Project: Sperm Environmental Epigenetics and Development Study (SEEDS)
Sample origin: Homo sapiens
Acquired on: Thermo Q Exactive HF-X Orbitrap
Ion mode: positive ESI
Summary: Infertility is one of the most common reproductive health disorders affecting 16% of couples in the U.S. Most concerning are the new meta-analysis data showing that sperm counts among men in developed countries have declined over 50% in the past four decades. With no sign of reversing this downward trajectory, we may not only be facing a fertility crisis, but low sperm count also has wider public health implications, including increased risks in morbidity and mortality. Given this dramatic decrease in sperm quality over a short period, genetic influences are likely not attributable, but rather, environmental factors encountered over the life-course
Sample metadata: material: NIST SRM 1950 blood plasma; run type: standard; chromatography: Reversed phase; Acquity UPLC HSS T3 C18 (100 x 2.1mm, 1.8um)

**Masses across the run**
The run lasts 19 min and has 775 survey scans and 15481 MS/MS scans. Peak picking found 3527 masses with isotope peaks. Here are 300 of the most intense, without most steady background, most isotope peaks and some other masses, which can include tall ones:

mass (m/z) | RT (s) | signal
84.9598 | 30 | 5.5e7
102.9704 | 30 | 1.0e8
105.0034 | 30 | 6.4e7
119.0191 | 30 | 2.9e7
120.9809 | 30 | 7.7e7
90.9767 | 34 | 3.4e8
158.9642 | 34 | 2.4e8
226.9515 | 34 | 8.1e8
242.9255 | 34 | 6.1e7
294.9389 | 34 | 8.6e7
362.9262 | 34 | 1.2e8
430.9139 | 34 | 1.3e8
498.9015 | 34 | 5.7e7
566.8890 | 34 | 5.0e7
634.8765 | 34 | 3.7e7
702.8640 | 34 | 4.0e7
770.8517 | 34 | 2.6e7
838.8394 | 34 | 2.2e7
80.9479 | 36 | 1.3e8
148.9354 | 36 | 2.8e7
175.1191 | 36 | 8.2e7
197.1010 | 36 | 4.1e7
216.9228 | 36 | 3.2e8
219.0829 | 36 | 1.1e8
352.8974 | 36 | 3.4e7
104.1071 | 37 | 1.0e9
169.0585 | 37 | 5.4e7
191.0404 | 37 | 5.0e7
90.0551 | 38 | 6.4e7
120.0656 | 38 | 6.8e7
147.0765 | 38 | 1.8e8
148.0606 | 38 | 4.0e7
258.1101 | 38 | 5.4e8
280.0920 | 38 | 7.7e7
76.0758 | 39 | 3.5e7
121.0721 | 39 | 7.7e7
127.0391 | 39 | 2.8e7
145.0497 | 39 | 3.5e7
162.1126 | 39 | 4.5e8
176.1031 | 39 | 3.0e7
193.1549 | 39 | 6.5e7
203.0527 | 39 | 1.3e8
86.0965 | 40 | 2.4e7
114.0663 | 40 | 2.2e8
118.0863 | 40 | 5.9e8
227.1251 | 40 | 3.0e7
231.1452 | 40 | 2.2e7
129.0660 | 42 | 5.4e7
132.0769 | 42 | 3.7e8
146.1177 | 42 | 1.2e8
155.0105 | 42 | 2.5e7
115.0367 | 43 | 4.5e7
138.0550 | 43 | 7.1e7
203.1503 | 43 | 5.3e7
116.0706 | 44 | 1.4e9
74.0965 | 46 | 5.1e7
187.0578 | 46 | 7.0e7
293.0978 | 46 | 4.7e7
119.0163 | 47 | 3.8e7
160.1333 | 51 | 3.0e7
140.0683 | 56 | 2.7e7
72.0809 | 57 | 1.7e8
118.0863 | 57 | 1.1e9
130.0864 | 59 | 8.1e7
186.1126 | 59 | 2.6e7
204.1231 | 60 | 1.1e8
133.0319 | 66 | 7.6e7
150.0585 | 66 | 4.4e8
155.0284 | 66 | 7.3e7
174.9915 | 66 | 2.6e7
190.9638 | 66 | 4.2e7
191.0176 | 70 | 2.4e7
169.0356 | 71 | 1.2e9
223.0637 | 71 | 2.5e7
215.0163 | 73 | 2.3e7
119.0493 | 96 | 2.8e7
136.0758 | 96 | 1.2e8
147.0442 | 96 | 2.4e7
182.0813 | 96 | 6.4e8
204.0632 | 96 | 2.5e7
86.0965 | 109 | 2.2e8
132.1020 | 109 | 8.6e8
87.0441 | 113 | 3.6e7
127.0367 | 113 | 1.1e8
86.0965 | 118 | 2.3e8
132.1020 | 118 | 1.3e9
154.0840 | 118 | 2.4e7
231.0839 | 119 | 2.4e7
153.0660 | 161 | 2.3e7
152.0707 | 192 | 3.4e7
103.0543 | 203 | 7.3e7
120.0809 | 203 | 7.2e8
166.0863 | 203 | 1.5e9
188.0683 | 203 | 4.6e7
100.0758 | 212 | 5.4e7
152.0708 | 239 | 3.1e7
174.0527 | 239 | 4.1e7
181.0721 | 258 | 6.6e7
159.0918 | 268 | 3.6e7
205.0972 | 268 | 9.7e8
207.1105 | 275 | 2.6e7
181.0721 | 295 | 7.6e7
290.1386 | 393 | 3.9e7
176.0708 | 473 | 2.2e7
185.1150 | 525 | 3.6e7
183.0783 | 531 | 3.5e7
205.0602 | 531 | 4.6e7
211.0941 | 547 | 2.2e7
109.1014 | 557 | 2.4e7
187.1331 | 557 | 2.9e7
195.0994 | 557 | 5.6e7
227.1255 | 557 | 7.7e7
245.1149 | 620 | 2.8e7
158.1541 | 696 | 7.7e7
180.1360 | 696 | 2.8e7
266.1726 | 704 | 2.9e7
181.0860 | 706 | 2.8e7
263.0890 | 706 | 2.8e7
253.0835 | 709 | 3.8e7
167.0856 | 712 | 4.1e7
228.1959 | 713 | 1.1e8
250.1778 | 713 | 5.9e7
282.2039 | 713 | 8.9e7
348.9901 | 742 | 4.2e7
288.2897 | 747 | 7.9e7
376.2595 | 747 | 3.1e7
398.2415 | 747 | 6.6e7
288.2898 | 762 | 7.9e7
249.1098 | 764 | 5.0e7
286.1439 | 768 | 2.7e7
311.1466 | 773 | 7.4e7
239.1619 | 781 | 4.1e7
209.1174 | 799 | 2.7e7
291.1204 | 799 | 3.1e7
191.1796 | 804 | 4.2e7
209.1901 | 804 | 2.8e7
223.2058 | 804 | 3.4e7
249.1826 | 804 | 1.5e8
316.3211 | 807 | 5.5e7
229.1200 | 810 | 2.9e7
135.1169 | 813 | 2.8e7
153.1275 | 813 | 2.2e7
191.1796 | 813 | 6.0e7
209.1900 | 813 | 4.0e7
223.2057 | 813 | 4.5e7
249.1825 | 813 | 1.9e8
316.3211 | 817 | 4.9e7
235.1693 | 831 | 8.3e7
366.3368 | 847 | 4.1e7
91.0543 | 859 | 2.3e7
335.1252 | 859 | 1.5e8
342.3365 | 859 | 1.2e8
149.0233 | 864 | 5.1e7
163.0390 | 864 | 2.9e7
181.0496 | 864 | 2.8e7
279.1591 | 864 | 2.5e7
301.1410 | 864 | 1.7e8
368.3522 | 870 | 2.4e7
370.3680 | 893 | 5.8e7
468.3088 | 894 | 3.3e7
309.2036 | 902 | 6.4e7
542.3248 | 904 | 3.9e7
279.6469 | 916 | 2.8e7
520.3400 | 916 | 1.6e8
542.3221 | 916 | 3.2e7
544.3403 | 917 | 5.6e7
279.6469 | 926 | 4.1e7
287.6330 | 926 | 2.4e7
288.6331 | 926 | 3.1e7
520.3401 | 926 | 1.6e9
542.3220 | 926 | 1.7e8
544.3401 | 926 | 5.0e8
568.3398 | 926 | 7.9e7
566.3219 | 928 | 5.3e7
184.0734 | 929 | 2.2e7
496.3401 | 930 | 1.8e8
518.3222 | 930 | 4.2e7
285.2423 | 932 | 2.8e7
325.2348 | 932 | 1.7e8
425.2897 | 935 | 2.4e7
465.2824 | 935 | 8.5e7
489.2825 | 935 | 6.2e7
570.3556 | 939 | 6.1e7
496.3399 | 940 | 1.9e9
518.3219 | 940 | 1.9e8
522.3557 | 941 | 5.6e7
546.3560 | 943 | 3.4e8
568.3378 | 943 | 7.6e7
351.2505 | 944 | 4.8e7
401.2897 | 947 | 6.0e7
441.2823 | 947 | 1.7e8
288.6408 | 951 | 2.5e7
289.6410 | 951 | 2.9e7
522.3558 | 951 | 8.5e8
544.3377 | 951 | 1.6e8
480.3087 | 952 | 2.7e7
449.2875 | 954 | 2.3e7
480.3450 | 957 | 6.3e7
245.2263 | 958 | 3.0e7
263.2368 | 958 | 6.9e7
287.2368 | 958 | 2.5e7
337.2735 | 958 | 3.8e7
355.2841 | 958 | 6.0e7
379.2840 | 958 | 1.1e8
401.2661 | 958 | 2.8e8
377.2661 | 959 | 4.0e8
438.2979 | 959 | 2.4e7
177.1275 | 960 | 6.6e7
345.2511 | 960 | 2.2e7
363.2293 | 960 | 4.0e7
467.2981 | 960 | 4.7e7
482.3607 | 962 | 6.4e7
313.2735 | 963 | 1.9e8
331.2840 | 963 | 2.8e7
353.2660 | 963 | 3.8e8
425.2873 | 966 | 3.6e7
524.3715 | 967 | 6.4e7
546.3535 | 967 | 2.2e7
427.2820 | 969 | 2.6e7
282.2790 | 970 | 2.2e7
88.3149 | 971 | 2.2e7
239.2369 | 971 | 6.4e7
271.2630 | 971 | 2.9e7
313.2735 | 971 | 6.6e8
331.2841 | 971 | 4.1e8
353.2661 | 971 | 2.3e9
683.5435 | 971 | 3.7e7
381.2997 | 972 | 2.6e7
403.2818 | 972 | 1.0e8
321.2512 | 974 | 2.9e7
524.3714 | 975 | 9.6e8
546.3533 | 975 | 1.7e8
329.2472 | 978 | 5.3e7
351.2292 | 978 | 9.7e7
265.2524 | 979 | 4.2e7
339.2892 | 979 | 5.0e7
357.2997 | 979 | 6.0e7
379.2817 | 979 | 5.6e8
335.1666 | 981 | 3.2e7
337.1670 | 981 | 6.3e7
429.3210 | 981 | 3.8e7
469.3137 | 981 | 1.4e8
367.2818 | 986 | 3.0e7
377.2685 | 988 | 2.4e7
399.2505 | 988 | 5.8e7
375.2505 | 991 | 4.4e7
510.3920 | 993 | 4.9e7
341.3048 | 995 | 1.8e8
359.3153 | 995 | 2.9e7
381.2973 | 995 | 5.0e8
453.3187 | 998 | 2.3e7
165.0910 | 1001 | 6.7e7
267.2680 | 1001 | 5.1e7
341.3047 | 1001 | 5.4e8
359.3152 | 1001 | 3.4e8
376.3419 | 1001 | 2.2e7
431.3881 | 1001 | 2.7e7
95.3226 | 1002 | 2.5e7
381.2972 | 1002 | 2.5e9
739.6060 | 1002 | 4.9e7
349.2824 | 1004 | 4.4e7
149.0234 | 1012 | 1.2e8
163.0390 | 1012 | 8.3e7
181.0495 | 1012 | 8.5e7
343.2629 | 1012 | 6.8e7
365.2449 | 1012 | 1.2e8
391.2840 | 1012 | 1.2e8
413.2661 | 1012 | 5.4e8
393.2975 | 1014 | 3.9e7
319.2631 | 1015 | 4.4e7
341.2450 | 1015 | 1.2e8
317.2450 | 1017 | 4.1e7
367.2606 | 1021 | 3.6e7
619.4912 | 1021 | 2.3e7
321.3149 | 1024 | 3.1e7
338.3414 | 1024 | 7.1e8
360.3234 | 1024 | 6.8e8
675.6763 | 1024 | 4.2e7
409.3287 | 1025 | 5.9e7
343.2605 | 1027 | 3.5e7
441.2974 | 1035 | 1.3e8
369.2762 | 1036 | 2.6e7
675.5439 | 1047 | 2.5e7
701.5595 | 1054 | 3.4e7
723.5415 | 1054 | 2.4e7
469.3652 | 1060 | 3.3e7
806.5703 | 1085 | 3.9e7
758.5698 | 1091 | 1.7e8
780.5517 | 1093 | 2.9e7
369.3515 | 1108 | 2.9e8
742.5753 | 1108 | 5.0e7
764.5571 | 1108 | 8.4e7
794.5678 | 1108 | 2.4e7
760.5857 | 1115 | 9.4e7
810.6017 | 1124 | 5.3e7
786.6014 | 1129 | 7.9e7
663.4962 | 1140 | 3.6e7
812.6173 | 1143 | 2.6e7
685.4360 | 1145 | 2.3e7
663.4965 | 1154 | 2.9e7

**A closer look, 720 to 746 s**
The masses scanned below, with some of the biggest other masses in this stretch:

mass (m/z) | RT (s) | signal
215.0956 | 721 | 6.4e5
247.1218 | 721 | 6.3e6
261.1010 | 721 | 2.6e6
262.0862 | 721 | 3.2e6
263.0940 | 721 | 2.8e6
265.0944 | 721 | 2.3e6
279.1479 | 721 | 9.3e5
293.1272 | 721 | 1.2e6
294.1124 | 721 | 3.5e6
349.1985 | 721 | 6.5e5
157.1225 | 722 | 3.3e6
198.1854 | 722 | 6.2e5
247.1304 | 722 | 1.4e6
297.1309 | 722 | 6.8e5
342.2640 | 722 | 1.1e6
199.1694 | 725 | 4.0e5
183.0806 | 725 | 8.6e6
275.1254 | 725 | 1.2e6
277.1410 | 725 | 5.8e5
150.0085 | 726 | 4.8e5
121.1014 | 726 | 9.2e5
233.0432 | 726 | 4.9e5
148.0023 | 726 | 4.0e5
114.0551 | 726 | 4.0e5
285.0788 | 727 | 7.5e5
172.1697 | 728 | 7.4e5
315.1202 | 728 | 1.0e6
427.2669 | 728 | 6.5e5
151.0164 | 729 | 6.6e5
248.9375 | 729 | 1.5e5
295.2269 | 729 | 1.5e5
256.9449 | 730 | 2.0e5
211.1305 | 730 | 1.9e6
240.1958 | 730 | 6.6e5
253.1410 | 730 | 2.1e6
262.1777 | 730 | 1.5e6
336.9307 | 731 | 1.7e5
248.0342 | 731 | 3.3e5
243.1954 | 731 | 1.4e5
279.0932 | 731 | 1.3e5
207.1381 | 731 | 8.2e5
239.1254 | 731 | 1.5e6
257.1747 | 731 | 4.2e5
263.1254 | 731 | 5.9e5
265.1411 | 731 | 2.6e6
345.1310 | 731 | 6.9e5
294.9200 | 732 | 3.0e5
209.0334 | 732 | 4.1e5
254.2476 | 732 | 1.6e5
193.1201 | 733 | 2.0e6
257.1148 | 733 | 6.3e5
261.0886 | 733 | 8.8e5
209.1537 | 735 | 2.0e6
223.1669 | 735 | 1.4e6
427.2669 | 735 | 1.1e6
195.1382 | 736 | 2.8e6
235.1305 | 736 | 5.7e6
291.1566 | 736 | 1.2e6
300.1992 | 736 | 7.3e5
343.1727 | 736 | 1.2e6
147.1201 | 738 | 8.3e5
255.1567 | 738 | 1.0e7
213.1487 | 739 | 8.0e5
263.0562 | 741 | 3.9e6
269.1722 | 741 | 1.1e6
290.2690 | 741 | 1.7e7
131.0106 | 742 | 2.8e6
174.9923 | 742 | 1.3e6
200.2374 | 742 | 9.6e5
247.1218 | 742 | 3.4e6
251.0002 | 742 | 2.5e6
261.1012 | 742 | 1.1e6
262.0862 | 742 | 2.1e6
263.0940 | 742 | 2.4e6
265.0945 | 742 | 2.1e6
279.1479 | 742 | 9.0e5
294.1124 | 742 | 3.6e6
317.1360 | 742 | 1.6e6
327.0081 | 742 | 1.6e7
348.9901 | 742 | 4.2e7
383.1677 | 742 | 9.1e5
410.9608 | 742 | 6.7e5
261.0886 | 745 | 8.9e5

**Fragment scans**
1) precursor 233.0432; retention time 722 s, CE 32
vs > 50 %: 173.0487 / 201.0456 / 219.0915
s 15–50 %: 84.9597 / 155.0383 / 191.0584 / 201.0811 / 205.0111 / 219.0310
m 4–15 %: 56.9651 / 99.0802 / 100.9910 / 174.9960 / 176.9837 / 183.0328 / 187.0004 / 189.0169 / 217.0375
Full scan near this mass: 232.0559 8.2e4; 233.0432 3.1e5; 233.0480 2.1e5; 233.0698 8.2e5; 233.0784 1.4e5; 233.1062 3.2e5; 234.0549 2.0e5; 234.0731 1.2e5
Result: No confident match or formula. The spectrum may be mixed.

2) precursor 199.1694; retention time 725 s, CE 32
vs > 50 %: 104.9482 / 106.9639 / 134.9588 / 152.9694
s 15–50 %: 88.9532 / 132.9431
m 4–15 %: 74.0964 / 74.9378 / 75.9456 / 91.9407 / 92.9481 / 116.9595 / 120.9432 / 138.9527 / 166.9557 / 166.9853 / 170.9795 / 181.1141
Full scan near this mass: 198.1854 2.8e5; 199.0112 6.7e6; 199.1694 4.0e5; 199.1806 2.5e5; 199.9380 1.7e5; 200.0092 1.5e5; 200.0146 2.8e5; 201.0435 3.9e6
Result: Tentative composition C12H23O2+. The call may need more than this one scan. Much of the strong signal is not assigned to this ion. The spectrum may be mixed.

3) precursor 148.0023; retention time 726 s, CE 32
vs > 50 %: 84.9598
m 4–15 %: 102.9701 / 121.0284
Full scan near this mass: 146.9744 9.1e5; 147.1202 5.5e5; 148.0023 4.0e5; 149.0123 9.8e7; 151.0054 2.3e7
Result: Likely inorganic or metal-containing ion. The spectrum may be mixed.

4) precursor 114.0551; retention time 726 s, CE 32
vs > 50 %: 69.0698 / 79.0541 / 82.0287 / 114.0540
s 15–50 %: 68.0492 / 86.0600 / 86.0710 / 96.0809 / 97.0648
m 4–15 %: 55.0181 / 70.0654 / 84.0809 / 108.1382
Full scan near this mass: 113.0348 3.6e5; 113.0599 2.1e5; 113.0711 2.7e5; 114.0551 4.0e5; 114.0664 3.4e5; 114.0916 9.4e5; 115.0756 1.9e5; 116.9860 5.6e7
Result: C5H8NO2+; most likely C5H7NO2 as [M+H]+. No structure assigned. The spectrum may be mixed.

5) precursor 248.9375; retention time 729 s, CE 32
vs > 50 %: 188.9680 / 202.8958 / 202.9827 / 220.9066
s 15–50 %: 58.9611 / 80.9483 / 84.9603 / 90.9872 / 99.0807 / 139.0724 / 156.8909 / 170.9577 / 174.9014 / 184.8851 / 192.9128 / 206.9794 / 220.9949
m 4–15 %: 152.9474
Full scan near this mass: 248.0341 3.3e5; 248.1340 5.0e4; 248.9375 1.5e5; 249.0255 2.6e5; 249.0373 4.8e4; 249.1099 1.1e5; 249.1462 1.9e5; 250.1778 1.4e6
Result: Likely inorganic or metal-containing ion. The spectrum may be mixed.

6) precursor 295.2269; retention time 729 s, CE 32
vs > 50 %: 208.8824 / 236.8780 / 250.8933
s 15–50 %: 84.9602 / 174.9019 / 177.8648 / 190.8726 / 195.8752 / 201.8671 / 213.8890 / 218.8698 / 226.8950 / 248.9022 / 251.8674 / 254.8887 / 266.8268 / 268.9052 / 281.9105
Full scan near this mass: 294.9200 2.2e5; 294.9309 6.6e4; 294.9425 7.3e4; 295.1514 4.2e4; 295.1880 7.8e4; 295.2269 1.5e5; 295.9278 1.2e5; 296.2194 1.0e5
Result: Tentative composition C18H31O3+. Much of the strong signal is not assigned to this ion. The spectrum may be mixed.

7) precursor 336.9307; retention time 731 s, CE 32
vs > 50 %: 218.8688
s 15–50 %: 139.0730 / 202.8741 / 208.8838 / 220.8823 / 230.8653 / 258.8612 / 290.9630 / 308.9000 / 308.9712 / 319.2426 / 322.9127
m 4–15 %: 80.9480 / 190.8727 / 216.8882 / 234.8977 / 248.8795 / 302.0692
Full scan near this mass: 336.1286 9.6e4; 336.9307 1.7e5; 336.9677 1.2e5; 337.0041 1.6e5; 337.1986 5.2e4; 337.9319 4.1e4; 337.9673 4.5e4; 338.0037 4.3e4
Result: Likely inorganic or metal-containing ion. The spectrum may be mixed.

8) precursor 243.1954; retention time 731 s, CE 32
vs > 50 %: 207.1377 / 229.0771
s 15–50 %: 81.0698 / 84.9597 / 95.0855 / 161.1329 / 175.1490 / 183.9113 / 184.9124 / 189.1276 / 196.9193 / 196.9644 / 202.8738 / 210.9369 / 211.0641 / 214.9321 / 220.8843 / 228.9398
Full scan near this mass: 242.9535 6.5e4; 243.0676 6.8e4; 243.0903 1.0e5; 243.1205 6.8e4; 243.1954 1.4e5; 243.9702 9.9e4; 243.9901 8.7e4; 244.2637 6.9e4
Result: Small ions: 95.0855 C7H11+, 81.0698 C6H9+. The spectrum may be mixed.

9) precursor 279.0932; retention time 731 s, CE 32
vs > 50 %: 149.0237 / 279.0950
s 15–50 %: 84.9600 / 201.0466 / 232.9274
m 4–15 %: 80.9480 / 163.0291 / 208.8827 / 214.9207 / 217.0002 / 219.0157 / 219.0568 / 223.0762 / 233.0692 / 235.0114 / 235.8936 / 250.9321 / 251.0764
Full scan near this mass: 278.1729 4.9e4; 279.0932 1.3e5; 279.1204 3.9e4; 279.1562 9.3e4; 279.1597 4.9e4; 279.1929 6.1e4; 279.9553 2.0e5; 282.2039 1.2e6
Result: Tentative composition C18H16OP+. Much of the strong signal is not assigned to this ion. The spectrum may be mixed.

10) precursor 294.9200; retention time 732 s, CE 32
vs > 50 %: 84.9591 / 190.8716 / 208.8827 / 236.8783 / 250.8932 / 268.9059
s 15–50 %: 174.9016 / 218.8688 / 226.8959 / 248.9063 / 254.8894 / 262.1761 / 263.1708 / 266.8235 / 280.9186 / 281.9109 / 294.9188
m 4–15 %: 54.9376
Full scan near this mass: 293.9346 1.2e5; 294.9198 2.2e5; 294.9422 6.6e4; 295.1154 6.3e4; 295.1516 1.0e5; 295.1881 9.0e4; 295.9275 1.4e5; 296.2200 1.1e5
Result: Likely inorganic or metal-containing ion. The spectrum may be mixed.

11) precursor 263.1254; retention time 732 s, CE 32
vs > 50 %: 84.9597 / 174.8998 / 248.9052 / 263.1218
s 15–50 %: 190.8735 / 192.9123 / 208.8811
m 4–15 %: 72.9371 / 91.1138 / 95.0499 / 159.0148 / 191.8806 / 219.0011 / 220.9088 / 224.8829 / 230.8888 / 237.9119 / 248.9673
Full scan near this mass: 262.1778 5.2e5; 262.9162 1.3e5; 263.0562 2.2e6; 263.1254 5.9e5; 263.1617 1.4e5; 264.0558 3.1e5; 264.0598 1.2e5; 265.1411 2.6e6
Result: Likely inorganic or metal-containing ion. The spectrum may be mixed.

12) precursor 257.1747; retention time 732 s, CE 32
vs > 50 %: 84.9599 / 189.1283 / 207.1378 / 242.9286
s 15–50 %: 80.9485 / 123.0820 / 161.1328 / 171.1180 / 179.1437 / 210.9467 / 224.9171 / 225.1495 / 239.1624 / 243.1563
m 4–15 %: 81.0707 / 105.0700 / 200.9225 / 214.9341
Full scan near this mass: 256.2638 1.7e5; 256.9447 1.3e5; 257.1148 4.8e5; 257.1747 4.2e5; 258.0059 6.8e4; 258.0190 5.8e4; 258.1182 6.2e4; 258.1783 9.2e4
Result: C14H25O4+; most likely C14H24O4 as [M+H]+. No structure assigned. The spectrum may be mixed.

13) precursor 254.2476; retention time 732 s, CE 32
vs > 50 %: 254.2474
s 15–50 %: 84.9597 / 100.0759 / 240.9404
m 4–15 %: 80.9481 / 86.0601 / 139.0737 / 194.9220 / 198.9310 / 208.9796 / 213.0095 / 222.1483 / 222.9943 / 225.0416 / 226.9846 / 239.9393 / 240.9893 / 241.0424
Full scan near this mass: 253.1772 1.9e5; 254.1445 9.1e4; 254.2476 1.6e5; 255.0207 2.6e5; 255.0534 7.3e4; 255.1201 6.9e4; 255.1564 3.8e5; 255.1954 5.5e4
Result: The ion is C16H32NO+. Another ion of the same compound would help confirm this.

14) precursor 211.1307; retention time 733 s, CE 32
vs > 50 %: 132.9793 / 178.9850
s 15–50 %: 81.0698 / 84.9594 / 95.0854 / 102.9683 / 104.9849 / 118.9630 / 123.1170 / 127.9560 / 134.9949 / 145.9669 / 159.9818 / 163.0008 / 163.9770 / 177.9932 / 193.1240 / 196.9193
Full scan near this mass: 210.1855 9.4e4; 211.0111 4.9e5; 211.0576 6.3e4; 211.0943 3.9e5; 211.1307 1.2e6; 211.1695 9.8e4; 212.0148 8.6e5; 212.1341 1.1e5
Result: Tentative composition C10H20NaO3+. The call may need more than this one scan. Much of the strong signal is not assigned to this ion.

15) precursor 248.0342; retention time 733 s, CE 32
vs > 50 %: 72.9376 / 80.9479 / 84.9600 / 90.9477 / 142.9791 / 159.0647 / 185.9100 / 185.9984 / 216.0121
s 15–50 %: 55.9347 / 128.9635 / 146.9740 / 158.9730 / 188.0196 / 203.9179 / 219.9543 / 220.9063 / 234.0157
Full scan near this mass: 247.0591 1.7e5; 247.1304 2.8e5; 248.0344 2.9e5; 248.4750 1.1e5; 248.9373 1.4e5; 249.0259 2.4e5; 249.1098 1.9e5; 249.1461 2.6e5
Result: Likely inorganic or metal-containing ion.

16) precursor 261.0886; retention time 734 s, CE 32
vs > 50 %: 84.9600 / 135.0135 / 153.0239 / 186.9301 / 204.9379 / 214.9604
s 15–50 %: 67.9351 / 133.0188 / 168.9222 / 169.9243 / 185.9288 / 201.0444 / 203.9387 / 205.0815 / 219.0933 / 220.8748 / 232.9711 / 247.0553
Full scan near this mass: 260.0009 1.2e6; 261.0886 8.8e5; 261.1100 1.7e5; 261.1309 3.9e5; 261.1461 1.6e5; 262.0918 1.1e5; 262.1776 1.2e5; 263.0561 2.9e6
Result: Tentative composition C16H14NaO2+. Another ion of the same compound would help confirm this. The spectrum may be mixed.

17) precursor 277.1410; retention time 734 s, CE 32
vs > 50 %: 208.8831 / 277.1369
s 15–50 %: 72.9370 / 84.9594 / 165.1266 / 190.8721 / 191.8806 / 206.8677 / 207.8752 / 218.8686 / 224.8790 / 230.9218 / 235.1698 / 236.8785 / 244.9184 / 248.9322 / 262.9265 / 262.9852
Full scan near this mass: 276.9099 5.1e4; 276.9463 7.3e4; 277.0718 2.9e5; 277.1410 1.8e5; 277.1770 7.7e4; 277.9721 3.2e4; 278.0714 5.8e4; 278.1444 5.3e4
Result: Likely inorganic or metal-containing ion. The spectrum may be mixed.

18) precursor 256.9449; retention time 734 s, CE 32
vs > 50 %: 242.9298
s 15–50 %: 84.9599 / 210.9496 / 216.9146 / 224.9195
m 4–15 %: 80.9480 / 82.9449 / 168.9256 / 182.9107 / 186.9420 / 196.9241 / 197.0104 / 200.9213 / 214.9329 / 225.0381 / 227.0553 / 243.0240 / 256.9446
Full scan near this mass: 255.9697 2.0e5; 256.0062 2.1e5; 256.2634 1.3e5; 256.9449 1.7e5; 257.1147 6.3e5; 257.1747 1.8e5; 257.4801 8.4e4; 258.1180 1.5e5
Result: Likely inorganic or metal-containing ion. The spectrum may be mixed.

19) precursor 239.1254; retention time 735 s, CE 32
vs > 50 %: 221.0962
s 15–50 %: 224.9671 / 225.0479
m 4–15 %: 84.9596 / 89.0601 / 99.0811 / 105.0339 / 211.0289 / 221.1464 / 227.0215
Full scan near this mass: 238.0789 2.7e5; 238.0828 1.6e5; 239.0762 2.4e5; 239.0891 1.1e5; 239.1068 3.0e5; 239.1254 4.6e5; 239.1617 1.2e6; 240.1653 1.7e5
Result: Likely siloxane background ion. This scan alone may not settle the call. The spectrum may be mixed.

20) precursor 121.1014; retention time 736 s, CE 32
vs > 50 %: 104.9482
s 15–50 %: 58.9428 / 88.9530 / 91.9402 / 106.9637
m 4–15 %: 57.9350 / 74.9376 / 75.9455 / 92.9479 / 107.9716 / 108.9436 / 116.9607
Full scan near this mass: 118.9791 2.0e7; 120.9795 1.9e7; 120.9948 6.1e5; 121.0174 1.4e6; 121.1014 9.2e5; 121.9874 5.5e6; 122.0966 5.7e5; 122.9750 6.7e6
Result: Likely inorganic or metal-containing ion. The spectrum may be mixed.

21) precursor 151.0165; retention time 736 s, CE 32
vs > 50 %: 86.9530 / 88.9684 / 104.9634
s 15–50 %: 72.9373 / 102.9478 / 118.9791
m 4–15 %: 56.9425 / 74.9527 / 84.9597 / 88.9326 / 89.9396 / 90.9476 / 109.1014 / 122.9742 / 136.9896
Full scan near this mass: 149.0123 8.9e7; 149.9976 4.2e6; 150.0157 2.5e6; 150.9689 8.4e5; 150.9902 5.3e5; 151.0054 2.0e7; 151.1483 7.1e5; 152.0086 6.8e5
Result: Likely inorganic or metal-containing ion. The spectrum may be mixed.

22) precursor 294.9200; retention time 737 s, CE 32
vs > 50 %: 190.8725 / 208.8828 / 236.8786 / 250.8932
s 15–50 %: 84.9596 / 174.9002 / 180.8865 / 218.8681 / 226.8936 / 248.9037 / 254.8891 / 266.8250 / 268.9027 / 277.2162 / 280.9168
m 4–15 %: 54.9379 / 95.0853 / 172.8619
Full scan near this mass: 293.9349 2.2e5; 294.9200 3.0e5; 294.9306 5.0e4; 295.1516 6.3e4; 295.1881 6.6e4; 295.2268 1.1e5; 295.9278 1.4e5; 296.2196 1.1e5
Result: Likely inorganic or metal-containing ion. The spectrum may be mixed.

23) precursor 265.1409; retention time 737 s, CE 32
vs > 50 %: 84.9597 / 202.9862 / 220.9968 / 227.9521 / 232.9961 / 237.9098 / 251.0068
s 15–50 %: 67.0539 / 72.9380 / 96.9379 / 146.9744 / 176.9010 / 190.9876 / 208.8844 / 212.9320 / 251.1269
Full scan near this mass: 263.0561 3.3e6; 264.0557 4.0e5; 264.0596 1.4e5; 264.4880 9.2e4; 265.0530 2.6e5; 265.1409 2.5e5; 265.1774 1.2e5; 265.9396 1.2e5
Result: Tentative composition C13H22NaO4+. Another ion of the same compound would help confirm this. The spectrum may be mixed.

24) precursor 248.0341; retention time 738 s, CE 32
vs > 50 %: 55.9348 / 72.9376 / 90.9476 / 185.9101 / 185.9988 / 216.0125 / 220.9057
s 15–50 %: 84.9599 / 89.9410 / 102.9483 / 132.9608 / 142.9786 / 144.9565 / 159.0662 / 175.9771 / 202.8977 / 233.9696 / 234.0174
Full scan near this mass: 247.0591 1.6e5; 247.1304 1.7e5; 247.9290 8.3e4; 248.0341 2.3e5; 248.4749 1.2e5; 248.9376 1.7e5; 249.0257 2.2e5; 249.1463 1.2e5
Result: Likely inorganic or metal-containing ion. The spectrum may be mixed.

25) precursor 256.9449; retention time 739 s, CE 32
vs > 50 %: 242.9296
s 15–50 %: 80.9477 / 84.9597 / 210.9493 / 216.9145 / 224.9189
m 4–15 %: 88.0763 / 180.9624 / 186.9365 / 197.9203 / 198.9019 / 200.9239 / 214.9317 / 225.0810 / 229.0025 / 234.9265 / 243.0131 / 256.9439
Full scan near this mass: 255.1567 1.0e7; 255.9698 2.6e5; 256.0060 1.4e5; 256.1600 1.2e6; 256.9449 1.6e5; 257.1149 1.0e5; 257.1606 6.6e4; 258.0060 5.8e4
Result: Likely inorganic or metal-containing ion. The spectrum may be mixed.

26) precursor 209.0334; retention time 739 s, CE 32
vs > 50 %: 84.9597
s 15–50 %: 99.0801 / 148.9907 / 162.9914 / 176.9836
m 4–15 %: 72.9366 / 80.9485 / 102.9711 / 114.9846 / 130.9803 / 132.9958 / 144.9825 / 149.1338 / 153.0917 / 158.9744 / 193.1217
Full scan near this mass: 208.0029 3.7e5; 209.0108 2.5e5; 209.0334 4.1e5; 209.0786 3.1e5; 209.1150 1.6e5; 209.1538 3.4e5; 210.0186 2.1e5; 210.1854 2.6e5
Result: Likely inorganic or metal-containing ion. The spectrum may be mixed.

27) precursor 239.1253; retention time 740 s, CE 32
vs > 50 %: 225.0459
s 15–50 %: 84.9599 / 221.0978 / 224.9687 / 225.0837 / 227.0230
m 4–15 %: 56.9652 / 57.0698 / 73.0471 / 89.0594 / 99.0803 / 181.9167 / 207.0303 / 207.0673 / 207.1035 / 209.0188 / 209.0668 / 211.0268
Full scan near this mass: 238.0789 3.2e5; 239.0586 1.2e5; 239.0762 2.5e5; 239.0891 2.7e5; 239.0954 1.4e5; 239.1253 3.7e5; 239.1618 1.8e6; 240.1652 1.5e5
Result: Likely siloxane background ion. The spectrum may be mixed.

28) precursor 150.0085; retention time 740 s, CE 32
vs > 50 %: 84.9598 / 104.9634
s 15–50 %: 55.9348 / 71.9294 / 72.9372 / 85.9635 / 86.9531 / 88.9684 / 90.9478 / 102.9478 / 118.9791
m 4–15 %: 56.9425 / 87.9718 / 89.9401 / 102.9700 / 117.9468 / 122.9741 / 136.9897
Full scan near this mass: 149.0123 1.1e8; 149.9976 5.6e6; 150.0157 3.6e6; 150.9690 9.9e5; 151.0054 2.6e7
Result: Likely inorganic or metal-containing ion. The spectrum may be mixed.

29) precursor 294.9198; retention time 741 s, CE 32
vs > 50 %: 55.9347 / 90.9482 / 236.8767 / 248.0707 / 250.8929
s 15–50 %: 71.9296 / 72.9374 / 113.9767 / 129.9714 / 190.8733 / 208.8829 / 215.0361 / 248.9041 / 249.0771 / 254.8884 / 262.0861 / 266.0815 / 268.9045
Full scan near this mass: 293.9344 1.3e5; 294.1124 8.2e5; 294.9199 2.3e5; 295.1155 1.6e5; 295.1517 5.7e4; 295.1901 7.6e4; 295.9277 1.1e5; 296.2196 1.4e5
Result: Likely inorganic or metal-containing ion. The spectrum may be mixed.

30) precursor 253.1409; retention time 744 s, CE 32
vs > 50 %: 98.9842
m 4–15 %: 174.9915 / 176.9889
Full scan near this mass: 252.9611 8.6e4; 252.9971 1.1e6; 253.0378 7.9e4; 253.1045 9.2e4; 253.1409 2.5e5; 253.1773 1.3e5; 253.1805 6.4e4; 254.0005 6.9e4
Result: Tentative formulas, best first: C12H22NaO4+ 0.08. The spectrum may be mixed.

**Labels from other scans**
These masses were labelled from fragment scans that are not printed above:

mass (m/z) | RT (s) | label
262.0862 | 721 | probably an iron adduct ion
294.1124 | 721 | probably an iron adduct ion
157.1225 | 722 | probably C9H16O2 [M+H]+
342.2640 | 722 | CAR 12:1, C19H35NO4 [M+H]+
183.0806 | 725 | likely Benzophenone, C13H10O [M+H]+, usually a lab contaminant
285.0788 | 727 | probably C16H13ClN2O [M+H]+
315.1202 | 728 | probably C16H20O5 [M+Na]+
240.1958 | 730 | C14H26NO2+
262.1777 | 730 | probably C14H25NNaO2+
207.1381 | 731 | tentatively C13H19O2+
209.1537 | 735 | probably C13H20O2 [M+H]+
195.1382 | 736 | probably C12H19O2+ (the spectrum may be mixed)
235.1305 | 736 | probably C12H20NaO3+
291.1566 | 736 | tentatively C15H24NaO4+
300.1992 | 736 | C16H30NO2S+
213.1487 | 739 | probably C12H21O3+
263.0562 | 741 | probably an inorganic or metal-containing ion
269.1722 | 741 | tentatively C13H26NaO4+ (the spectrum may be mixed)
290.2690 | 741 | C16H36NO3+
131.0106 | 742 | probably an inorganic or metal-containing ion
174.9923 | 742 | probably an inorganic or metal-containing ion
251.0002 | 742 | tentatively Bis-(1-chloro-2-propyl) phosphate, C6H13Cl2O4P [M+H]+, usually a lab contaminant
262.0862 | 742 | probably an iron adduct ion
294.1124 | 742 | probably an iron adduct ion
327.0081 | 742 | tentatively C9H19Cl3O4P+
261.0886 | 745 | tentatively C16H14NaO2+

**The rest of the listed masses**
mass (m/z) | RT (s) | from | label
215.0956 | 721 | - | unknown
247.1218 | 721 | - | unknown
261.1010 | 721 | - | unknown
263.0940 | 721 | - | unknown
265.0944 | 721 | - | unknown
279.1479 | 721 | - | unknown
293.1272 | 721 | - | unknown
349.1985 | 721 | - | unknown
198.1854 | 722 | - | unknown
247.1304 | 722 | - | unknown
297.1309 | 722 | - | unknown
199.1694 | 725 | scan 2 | tentatively C12H23O2+ (the spectrum may be mixed)
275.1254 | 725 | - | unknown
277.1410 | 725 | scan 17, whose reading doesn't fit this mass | unknown
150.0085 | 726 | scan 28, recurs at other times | probably an inorganic or metal-containing ion (perhaps background, or a peak's tail)
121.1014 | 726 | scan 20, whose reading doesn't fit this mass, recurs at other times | unknown (perhaps background, or a peak's tail)
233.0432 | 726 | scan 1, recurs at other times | unknown (perhaps background, or a peak's tail)
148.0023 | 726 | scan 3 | probably an inorganic or metal-containing ion
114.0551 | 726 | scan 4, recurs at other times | probably C5H7NO2 [M+H]+ (the spectrum may be mixed) (perhaps background, or a peak's tail)
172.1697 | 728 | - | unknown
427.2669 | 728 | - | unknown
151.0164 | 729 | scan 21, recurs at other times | probably an inorganic or metal-containing ion (perhaps background, or a peak's tail)
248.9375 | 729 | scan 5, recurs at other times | probably an inorganic or metal-containing ion (perhaps background, or a peak's tail)
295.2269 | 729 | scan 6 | tentatively C18H31O3+ (the spectrum may be mixed)
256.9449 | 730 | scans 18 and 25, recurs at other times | probably an inorganic or metal-containing ion (perhaps background, or a peak's tail)
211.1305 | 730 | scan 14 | tentatively C10H20NaO3+ (the spectrum may be mixed)
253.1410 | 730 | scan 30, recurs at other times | unknown (perhaps background, or a peak's tail)
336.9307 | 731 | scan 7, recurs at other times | probably an inorganic or metal-containing ion (perhaps background, or a peak's tail)
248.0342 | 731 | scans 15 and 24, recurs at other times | probably an inorganic or metal-containing ion (perhaps background, or a peak's tail)
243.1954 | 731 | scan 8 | unknown
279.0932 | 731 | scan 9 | tentatively C18H16OP+ (the spectrum may be mixed)
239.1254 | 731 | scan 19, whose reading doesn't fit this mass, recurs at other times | unknown (perhaps background, or a peak's tail)
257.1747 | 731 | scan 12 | probably C14H24O4 [M+H]+ (the spectrum may be mixed)
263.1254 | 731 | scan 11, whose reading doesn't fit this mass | unknown
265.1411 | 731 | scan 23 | tentatively C13H22NaO4+ (the spectrum may be mixed)
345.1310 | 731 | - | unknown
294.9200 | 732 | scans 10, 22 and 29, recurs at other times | probably an inorganic or metal-containing ion (perhaps background, or a peak's tail)
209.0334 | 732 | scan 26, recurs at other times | probably an inorganic or metal-containing ion (perhaps background, or a peak's tail)
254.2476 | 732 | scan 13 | probably C16H32NO+
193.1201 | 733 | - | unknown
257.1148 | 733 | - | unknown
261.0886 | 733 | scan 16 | tentatively C16H14NaO2+ (the spectrum may be mixed)
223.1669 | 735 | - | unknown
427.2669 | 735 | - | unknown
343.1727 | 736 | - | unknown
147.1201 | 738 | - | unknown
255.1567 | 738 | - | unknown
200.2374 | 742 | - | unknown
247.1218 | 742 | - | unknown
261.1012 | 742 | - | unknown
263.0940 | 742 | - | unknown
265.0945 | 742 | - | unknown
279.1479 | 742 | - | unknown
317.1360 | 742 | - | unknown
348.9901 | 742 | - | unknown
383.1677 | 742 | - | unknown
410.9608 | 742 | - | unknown